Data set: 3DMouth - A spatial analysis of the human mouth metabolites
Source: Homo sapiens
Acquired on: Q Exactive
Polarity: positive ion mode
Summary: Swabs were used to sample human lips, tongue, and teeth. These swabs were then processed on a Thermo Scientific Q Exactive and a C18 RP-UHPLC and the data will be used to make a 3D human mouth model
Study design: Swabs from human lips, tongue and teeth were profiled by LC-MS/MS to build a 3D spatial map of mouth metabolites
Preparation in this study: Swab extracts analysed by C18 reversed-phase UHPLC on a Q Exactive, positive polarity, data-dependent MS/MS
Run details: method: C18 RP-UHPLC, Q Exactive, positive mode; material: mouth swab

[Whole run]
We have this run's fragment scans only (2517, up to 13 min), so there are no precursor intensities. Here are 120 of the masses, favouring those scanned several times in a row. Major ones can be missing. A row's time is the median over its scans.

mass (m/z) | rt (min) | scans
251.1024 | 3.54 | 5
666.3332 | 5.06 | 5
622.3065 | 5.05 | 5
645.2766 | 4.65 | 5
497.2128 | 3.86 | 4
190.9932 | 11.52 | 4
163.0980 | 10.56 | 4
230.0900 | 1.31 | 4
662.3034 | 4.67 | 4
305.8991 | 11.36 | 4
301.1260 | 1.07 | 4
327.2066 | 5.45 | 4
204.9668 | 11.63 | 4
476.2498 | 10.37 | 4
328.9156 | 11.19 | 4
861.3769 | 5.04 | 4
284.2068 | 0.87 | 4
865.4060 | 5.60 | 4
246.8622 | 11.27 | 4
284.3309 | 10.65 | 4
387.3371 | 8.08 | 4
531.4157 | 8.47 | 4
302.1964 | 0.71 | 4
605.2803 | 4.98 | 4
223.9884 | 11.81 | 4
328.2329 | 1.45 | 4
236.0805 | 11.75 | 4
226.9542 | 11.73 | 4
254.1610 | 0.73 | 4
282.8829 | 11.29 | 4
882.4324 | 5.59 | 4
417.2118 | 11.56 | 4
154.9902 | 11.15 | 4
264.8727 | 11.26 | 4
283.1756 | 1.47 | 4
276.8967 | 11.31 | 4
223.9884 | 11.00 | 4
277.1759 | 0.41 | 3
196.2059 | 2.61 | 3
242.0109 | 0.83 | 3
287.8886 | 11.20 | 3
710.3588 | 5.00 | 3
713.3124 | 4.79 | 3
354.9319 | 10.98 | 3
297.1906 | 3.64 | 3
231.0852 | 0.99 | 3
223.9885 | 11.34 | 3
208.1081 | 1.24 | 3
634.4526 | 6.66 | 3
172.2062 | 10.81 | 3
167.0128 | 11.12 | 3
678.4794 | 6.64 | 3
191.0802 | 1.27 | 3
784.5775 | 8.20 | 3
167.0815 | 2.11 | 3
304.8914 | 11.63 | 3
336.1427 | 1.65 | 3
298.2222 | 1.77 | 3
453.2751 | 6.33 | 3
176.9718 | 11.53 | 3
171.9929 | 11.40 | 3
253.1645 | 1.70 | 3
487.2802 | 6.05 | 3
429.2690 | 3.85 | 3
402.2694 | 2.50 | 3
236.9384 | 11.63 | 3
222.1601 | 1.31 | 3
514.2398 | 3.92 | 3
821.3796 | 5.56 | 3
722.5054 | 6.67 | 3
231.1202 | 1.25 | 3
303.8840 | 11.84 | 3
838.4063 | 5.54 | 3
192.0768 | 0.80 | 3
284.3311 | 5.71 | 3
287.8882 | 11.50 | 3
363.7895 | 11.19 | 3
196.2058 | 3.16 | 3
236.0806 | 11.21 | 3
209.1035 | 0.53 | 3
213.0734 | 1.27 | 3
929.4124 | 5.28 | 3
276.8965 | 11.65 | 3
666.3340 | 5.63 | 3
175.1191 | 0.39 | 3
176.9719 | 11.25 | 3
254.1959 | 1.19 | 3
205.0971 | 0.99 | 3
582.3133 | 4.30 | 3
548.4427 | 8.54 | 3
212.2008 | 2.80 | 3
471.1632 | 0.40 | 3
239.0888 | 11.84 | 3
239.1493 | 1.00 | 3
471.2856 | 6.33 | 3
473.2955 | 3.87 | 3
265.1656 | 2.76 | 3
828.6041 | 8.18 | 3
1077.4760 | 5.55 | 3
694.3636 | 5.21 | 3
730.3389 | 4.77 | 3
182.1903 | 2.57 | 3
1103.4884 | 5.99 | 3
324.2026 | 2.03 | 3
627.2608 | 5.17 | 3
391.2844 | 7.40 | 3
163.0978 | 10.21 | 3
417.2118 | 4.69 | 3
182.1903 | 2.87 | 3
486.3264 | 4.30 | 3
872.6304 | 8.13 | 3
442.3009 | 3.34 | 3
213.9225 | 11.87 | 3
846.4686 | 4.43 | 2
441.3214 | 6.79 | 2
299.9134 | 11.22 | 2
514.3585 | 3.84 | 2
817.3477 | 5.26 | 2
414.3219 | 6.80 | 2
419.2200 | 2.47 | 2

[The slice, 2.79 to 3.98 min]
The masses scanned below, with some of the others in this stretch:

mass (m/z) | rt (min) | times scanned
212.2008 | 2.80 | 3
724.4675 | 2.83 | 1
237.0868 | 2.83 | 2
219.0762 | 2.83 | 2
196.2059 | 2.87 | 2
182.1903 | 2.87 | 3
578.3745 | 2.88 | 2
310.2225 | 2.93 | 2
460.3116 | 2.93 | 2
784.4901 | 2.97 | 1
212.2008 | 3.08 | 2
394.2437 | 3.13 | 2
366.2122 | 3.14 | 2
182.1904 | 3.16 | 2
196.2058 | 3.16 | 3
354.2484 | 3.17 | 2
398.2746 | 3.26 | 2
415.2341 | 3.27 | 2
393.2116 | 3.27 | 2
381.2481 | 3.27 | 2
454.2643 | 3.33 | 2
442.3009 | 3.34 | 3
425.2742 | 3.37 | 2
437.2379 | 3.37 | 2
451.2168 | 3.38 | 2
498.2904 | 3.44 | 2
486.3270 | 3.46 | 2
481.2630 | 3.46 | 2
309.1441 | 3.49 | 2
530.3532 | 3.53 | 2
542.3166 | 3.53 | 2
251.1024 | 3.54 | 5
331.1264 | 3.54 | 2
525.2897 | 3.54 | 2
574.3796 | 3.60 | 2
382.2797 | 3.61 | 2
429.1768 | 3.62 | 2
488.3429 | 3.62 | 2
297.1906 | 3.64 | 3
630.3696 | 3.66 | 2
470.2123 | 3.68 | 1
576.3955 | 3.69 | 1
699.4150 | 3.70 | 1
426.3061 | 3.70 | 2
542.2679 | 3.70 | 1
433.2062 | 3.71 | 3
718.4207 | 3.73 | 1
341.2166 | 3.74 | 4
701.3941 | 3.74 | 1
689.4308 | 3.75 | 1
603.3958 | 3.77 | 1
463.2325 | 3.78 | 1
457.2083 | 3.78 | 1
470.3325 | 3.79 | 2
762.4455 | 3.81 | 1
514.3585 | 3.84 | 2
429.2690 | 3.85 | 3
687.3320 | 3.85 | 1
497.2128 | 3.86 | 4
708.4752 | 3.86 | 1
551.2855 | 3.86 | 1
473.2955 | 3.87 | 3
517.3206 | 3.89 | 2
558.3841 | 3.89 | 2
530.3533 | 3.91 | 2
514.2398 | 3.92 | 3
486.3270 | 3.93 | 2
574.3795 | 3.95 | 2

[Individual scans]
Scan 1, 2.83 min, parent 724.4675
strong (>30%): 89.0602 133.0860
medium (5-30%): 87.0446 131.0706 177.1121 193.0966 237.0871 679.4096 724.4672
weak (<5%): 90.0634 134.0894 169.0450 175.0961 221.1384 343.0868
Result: Ion formula probably C32H70NO16+. (p = 0.59).
Possible structures for C32H66O16 [M+NH4]+ (probability):
  OCCOCCOCCOCCOCCOCCOCCOCCCCOCCOCCOCCOCCOCCOCCOCCO (in silico): 0.11
  CCOCCOCCOCCOCCOCCOCCOCCOCCOCCOCCOCCOCCOCCOCCOCCO: 0.04
  something else: 0.85
Fragment ions:
  87.0446 C4H7O2+
  89.0602 C4H9O2+
  131.0706 C6H11O3+
  175.0961 C8H15O4+
  177.1121 C8H17O4+
  679.4096 C30H63O16+ loss of C2H7N
  724.4672 C32H70NO16+ (precursor)

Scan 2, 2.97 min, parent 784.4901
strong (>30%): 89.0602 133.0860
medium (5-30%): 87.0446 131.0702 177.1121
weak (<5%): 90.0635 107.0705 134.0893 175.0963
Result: [M+NH4]+ of C34H70O18, probably HO-PEG17-OH, OCCOCCOCCOCCOCCOCCOCCOCCOCCOCCOCCOCCOCCOCCOCCOCCOCCO. (p = 0.87). Class: Organooxygen compounds.
Possible structures for C34H70O18 [M+NH4]+ (probability):
  HO-PEG17-OH, OCCOCCOCCOCCOCCOCCOCCOCCOCCOCCOCCOCCOCCOCCOCCOCCOCCO: 0.87
  something else: 0.13
Fragment ions:
  87.0446 C4H7O2+
  89.0602 C4H9O2+ (piece *CCOCCO)
  131.0702 C6H11O3+
  177.1121 C8H17O4+ (piece *CCOCCOCCOCCO)

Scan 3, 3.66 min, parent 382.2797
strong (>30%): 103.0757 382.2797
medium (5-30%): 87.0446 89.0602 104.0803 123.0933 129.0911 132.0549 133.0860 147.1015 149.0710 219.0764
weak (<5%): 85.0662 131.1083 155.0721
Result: Ion formula probably C18H40NO7+. A better scan would help confirm this. (p = 0.75).
Fragment ions:
  87.0446 C4H7O2+
  89.0602 C4H9O2+
  103.0757 C5H11O2+
  129.0911 C7H13O2+
  147.1015 C7H15O3+
  382.2797 C18H40NO7+ (precursor)

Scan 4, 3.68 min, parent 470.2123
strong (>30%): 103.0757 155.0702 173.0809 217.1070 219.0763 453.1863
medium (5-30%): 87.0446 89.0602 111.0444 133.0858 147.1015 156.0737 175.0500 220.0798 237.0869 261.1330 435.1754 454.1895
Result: Tentative formulas, best first: C21H32N3O9+, score 0.80. Assuming C21H32N3O9+: assigned product ions: 453.1863 C21H29N2O9+, 435.1754 C21H27N2O8+, 261.1330 C12H21O6+, 237.0869 C11H13N2O4+, 219.0763 C11H11N2O3+, 217.1070 C10H17O5+, 175.0500 C9H7N2O2+, 147.1015 C7H15O3+, 111.0444 C6H7O2+, 103.0757 C5H11O2+, 89.0602 C4H9O2+, 87.0446 C4H7O2+. Precursor loses NH3 to 453.1863.

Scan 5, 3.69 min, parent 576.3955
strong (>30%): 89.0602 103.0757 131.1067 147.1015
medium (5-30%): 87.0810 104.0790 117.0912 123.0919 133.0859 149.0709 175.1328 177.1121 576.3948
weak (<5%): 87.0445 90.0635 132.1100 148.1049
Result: Likely formula C26H54O12 ([M+NH4]+, ion C26H58NO12+). (p = 0.72). Class: Organooxygen compounds.
Possible structures for C26H54O12 [M+NH4]+ (probability):
  COCCOCCOCCOCCOCCOCCOCCOCCOCCOCCOCCOC(C)C: 0.28
  CCCOCCOCCOCCOCCOCCOCCOCCOCCOCCOCCOCCOC: 0.10
  CCOCCOCCOCCOCCOCCOCCOCCOCCOCCOCCOCCOCC: 0.03
  something else: 0.59
Fragment ions:
  87.0445 C4H7O2+
  87.0810 C5H11O+
  89.0602 C4H9O2+
  103.0757 C5H11O2+
  117.0912 C6H13O2+
  131.1067 C7H15O2+
  147.1015 C7H15O3+
  175.1328 C9H19O3+
  177.1121 C8H17O4+
  576.3948 C26H58NO12+ (precursor)

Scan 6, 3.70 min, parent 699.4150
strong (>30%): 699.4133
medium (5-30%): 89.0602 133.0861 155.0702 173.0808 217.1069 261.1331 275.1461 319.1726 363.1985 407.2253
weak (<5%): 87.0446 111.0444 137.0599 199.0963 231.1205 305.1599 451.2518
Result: By mass alone: 111.0444 C6H7O2+, 89.0602 C4H9O2+, 87.0446 C4H7O2+.

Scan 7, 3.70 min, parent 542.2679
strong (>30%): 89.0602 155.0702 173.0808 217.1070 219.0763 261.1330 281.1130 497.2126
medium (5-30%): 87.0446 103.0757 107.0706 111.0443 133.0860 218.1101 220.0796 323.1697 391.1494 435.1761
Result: Precursor loses C2H7N to 497.2126. By mass alone: 111.0443 C6H7O2+, 107.0706 C4H11O3+, 103.0757 C5H11O2+, 89.0602 C4H9O2+, 87.0446 C4H7O2+.

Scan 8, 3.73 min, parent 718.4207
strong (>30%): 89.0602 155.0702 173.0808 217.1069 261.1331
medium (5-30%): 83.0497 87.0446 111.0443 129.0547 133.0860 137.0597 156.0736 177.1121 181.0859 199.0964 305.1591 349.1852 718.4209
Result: Likely formula C32H60O16 ([M+NH4]+, ion C32H64NO16+). (p = 0.85).
Fragment ions:
  83.0497 C5H7O+
  87.0446 C4H7O2+
  89.0602 C4H9O2+
  111.0443 C6H7O2+
  129.0547 C6H9O3+
  137.0597 C8H9O2+
  177.1121 C8H17O4+
  181.0859 C10H13O3+
  199.0964 C10H15O4+
  217.1069 C10H17O5+
  261.1331 C12H21O6+
  305.1591 C14H25O7+
  349.1852 C16H29O8+
  718.4209 C32H64NO16+ (precursor)

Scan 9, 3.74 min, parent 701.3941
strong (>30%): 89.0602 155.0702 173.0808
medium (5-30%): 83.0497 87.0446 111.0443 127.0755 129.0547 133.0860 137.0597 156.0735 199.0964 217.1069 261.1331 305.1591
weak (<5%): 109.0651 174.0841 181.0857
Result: Elutes with scan 8, and the two masses fit one molecule, C32H60O16, as [M+NH4]+ there and [M+H]+ here. So this ion is probably C32H61O16+.
Fragment ions:
  83.0497 C5H7O+
  87.0446 C4H7O2+
  89.0602 C4H9O2+
  109.0651 C7H9O+
  111.0443 C6H7O2+
  127.0755 C7H11O2+
  129.0547 C6H9O3+
  137.0597 C8H9O2+
  181.0857 C10H13O3+
  199.0964 C10H15O4+
  217.1069 C10H17O5+
  261.1331 C12H21O6+
  305.1591 C14H25O7+

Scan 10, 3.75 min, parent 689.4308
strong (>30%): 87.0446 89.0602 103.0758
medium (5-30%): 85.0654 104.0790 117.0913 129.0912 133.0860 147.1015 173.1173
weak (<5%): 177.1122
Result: Ion formula probably C32H65O15+. (p = 0.86).
Fragment ions:
  85.0654 C5H9O+
  87.0446 C4H7O2+
  89.0602 C4H9O2+
  103.0758 C5H11O2+
  117.0913 C6H13O2+
  129.0912 C7H13O2+
  147.1015 C7H15O3+
  173.1173 C9H17O3+

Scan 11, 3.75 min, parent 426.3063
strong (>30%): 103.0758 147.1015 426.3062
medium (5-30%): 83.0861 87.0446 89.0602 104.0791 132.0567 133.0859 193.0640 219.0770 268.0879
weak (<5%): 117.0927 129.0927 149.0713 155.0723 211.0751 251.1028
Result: Likely formula C20H40O8 ([M+NH4]+, ion C20H44NO8+). (p = 0.85).
Fragment ions:
  83.0861 C6H11+
  87.0446 C4H7O2+
  89.0602 C4H9O2+
  103.0758 C5H11O2+
  147.1015 C7H15O3+
  426.3062 C20H44NO8+ (precursor)

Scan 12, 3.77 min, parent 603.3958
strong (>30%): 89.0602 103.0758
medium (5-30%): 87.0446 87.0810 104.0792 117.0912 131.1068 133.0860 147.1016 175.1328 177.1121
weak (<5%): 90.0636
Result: Ion formula probably C28H59O13+. (p = 0.79). Class: Organooxygen compounds.
Fragment ions:
  87.0446 C4H7O2+
  87.0810 C5H11O+
  89.0602 C4H9O2+
  103.0758 C5H11O2+
  117.0912 C6H13O2+
  131.1068 C7H15O2+
  147.1016 C7H15O3+
  175.1328 C9H19O3+
  177.1121 C8H17O4+

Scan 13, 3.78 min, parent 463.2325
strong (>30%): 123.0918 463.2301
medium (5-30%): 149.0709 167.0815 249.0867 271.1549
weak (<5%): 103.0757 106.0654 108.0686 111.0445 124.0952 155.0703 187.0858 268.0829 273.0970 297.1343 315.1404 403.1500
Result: By mass alone: 123.0918 C7H11N2+, 111.0445 C6H7O2+, 106.0654 C7H8N+, 103.0757 C5H11O2+.

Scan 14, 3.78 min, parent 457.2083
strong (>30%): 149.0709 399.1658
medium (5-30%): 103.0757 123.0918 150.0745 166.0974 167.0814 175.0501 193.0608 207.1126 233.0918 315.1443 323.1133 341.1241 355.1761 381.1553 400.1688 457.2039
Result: Tentative formulas, best first: C23H29N4O6+, score 0.35. By mass alone: 166.0974 C8H12N3O+, 123.0918 C7H11N2+, 103.0757 C5H11O2+.

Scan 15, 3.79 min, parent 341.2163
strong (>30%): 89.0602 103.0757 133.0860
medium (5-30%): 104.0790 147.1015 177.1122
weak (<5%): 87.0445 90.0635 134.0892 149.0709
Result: [M+H]+ of C15H32O8; a weak lead is COCCOCCOCCOCCOCCOCCOCCO or something close to it. (p = 0.52). Class: Organooxygen compounds.
Possible structures for C15H32O8 [M+H]+ (probability):
  COCCOCCOCCOCCOCCOCCOCCO: 0.50
  something else: 0.50
Fragment ions:
  89.0602 C4H9O2+
  103.0757 C5H11O2+
  147.1015 C7H15O3+
  177.1122 C8H17O4+

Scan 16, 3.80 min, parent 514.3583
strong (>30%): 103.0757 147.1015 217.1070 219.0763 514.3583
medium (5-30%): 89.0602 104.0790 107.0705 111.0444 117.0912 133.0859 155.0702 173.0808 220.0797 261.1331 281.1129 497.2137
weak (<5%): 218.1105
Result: Ion formula probably C24H52NO10+. Another ion of the same compound would help confirm this. (p = 0.83).
Fragment ions:
  89.0602 C4H9O2+
  103.0757 C5H11O2+
  107.0705 C4H11O3+
  111.0444 C6H7O2+
  117.0912 C6H13O2+
  147.1015 C7H15O3+
  217.1070 C10H17O5+
  261.1331 C12H21O6+
  514.3583 C24H52NO10+ (precursor)

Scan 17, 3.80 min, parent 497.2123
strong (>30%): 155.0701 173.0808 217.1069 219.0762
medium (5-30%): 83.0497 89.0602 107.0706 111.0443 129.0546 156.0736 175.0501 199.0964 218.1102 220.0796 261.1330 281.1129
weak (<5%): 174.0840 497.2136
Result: Reads as magnesium adduct ion (MgC17H37N4O9S+). (p = 0.82)

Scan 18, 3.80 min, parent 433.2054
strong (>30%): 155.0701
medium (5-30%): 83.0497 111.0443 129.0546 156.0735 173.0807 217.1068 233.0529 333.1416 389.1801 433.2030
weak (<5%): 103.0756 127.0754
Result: [M+H]+ of C20H32O10; best candidate, uncertain: 1,4,7,14,17,20-hexaoxacyclohexacosane-8,13,21,26-tetrone, O=C1CCCCC(=O)OCCOCCOC(=O)CCCCC(=O)OCCOCCO1. (p = 0.66). Class: Carboxylic acids and derivatives.
Possible structures for C20H32O10 [M+H]+ (probability):
  1,4,7,14,17,20-hexaoxacyclohexacosane-8,13,21,26-tetrone, O=C1CCCCC(=O)OCCOCCOC(=O)CCCCC(=O)OCCOCCO1: 0.66
  something else: 0.34
Fragment ions:
  83.0497 C5H7O+
  111.0443 C6H7O2+
  127.0754 C7H11O2+
  129.0546 C6H9O3+
  217.1068 C10H17O5+
  389.1801 C18H29O9+ loss of C2H4O
  433.2030 C20H33O10+ (precursor)

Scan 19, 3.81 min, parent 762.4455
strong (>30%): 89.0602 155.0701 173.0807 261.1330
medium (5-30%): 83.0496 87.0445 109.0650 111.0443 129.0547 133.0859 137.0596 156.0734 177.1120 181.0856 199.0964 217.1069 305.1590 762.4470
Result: By mass alone: 111.0443 C6H7O2+, 109.0650 C7H9O+, 89.0602 C4H9O2+, 87.0445 C4H7O2+, 83.0496 C5H7O+.

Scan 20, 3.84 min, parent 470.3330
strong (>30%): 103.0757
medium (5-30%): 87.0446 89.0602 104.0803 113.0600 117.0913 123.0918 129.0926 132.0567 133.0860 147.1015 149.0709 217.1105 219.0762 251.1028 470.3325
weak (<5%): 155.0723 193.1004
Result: Tentative formulas, best first: C23H44N5O5+, score 0.10. By mass alone: 123.0918 C7H11N2+, 117.0913 C6H13O2+, 113.0600 C6H9O2+, 103.0757 C5H11O2+, 89.0602 C4H9O2+, 87.0446 C4H7O2+.

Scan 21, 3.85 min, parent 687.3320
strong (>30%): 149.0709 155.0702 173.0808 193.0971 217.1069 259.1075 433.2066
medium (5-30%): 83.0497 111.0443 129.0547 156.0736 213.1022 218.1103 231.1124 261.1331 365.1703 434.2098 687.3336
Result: Ion formula probably C32H51N2O14+. (p = 0.85).
Fragment ions:
  83.0497 C5H7O+
  111.0443 C6H7O2+
  129.0547 C6H9O3+
  149.0709 C8H9N2O+
  193.0971 C10H13N2O2+
  213.1022 C13H13N2O+
  217.1069 C10H17O5+
  231.1124 C13H15N2O2+
  259.1075 C14H15N2O3+
  261.1331 C12H21O6+
  365.1703 C18H25N2O6+
  433.2066 C20H33O10+
  687.3336 C32H51N2O14+ (precursor)

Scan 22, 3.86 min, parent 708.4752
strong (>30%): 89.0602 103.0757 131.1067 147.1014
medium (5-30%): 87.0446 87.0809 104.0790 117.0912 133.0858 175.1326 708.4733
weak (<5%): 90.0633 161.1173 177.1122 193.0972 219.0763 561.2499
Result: Likely formula C32H66O15 ([M+NH4]+, ion C32H70NO15+). (p = 0.73). Class: Organooxygen compounds.
Fragment ions:
  87.0446 C4H7O2+
  87.0809 C5H11O+
  89.0602 C4H9O2+
  103.0757 C5H11O2+
  117.0912 C6H13O2+
  131.1067 C7H15O2+
  147.1014 C7H15O3+
  175.1326 C9H19O3+
  177.1122 C8H17O4+
  708.4733 C32H70NO15+ (precursor)

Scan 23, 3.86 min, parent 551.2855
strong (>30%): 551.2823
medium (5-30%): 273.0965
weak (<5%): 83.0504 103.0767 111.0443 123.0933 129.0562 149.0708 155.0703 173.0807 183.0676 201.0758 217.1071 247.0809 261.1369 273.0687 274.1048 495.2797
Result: Ion formula probably C24H48KO11+. Another ion of the same compound would help confirm this. (p = 0.62).
Fragment ions:
  111.0443 C6H7O2+
  201.0758 C9H13O5+
  217.1071 C10H17O5+
  247.0809 C10H15O7+
  273.0687 C17H14KO+
  273.0965 C12H17O7+
  274.1048 C12H18O7+•
  551.2823 C24H48KO11+ (precursor)

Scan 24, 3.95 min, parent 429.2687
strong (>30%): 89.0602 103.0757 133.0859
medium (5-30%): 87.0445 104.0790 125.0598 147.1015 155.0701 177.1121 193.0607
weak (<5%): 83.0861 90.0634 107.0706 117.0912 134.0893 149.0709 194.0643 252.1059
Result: [M+H]+ of C19H40O10, probably nonaethylene glycol monomethyl ether, COCCOCCOCCOCCOCCOCCOCCOCCOCCO. (p = 0.76). Class: Organooxygen compounds.
Possible structures for C19H40O10 [M+H]+ (probability):
  nonaethylene glycol monomethyl ether, COCCOCCOCCOCCOCCOCCOCCOCCOCCO: 0.76
  something else: 0.24
Fragment ions:
  87.0445 C4H7O2+
  89.0602 C4H9O2+
  103.0757 C5H11O2+ (piece *CCOCCOC)
  117.0912 C6H13O2+
  125.0598 C7H9O2+
  147.1015 C7H15O3+ (piece *CCOCCOCCOC)
  177.1121 C8H17O4+

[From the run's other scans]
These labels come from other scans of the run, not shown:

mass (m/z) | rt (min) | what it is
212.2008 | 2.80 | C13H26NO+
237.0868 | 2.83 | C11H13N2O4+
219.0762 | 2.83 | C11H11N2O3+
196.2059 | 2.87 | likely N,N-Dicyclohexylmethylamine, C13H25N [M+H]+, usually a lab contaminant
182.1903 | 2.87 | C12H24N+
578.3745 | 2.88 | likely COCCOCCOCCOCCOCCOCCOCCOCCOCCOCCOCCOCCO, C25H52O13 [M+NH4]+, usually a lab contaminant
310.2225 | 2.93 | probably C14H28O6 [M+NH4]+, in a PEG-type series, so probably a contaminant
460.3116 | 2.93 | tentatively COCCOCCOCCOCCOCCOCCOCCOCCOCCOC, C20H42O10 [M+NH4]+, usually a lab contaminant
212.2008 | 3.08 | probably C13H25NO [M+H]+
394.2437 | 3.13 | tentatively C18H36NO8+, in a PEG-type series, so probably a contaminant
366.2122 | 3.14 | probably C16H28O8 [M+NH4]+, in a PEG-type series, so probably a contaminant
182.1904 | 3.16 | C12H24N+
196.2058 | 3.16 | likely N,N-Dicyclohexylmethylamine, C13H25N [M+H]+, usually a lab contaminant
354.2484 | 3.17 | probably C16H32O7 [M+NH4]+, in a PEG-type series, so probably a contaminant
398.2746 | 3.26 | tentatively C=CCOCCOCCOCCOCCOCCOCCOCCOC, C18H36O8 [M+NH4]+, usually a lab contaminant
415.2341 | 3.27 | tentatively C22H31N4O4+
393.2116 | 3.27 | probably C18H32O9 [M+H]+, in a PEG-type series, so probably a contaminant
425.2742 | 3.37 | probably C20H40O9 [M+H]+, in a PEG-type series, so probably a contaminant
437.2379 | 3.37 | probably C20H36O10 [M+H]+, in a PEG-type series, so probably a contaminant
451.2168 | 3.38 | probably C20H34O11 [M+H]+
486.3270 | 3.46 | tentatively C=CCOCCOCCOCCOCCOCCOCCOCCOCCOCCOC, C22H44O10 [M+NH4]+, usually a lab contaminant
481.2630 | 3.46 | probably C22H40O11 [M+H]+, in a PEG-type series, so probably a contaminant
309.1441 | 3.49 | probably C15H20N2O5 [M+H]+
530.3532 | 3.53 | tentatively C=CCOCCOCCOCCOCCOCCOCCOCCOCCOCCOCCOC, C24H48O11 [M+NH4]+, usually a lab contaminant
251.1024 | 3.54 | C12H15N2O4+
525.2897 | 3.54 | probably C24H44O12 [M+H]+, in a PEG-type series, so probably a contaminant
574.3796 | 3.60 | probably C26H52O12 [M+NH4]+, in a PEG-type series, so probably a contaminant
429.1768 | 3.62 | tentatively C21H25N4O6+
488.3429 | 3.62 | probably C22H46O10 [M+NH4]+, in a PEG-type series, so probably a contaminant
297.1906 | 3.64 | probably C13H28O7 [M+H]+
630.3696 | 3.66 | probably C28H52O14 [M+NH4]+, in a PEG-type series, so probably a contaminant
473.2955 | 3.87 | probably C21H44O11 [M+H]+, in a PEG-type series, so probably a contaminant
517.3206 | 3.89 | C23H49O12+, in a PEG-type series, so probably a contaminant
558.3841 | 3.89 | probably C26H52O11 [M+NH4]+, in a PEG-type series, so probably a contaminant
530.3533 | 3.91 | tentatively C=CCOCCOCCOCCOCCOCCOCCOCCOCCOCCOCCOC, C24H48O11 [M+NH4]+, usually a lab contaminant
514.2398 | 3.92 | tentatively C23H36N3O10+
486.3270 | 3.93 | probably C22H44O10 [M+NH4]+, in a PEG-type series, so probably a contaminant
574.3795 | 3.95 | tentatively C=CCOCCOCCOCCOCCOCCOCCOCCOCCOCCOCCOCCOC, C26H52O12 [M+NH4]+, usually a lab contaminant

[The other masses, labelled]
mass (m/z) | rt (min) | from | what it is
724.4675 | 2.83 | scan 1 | tentatively C32H70NO16+, in a PEG-type series, so probably a contaminant
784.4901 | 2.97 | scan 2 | likely HO-PEG17-OH, C34H70O18 [M+NH4]+, usually a lab contaminant
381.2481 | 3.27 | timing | probably [M+H]+ of the molecule that gives 398.2746 (tentatively C=CCOCCOCCOCCOCCOCCOCCOCCOC), usually a lab contaminant
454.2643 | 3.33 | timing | probably [M+NH4]+ of the molecule that gives 437.2379 (C20H36O10), in a PEG-type series, so probably a contaminant
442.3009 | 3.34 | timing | probably [M+NH4]+ of the molecule that gives 425.2742 (C20H40O9), in a PEG-type series, so probably a contaminant
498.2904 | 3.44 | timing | probably [M+NH4]+ of the molecule that gives 481.2630 (C22H40O11), in a PEG-type series, so probably a contaminant
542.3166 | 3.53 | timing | probably [M+NH4]+ of the molecule that gives 525.2897 (C24H44O12), in a PEG-type series, so probably a contaminant
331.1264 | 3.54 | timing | probably [M+Na]+ of the molecule that gives 309.1441 (C15H20N2O5)
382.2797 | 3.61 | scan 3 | tentatively C18H40NO7+, in a PEG-type series, so probably a contaminant
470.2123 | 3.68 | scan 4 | not assigned
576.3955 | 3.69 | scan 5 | probably C26H54O12 [M+NH4]+, in a PEG-type series, so probably a contaminant
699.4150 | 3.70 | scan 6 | not assigned
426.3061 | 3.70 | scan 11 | probably C20H40O8 [M+NH4]+, in a PEG-type series, so probably a contaminant
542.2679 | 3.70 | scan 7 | not assigned
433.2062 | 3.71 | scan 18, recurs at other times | tentatively 1,4,7,14,17,20-hexaoxacyclohexacosane-8,13,21,26-tetrone, C20H32O10 [M+H]+, usually a lab contaminant (perhaps background, or a peak's tail)
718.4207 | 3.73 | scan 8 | probably C32H60O16 [M+NH4]+, in a PEG-type series, so probably a contaminant
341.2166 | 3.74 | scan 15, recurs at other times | tentatively COCCOCCOCCOCCOCCOCCOCCO or an isomer, C15H32O8 [M+H]+, usually a lab contaminant (perhaps background, or a peak's tail)
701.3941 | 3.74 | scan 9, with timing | probably [M+H]+ of the molecule that gives 718.4207 (C32H60O16), in a PEG-type series, so probably a contaminant
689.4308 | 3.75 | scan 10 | tentatively C32H65O15+, in a PEG-type series, so probably a contaminant
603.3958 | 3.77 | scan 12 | tentatively C28H59O13+
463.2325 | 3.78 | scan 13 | not assigned
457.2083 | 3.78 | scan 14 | not assigned
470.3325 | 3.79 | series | probably an ethoxylated polymer, in a series with steps of C2H4O
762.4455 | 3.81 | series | probably an ethoxylated polymer, in a series with steps of C2H4O
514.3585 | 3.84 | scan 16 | tentatively C24H52NO10+, in a PEG-type series, so probably a contaminant
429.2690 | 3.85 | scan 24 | likely nonaethylene glycol monomethyl ether, C19H40O10 [M+H]+, usually a lab contaminant
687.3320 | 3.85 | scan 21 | tentatively C32H51N2O14+
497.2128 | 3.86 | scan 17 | probably a magnesium adduct ion
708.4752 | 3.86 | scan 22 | probably C32H66O15 [M+NH4]+, in a PEG-type series, so probably a contaminant
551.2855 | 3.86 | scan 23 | tentatively C24H48KO11+

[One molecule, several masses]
- At 3.26 min, 2 masses probably come from one molecule, tentatively C=CCOCCOCCOCCOCCOCCOCCOCCOC (C18H36O8), usually a lab contaminant: 398.2746 [M+NH4]+ and 381.2481 [M+H]+.
- At 3.37 min, 2 masses probably come from one molecule, C20H40O9, in a PEG-type series, so probably a contaminant: 425.2742 [M+H]+ and 442.3009 [M+NH4]+.
- At 3.37 min, 2 masses probably come from one molecule, C20H36O10, in a PEG-type series, so probably a contaminant: 437.2379 [M+H]+ and 454.2643 [M+NH4]+.
- At 3.46 min, 2 masses probably come from one molecule, C22H40O11, in a PEG-type series, so probably a contaminant: 481.2630 [M+H]+ and 498.2904 [M+NH4]+.
- At 3.49 min, 2 masses probably come from one molecule, C15H20N2O5: 309.1441 [M+H]+ and 331.1264 [M+Na]+.
- At 3.54 min, 2 masses probably come from one molecule, C24H44O12, in a PEG-type series, so probably a contaminant: 525.2897 [M+H]+ and 542.3166 [M+NH4]+.
- At 3.73 min, 2 masses probably come from one molecule, C32H60O16, in a PEG-type series, so probably a contaminant: 718.4207 [M+NH4]+ and 701.3941 [M+H]+.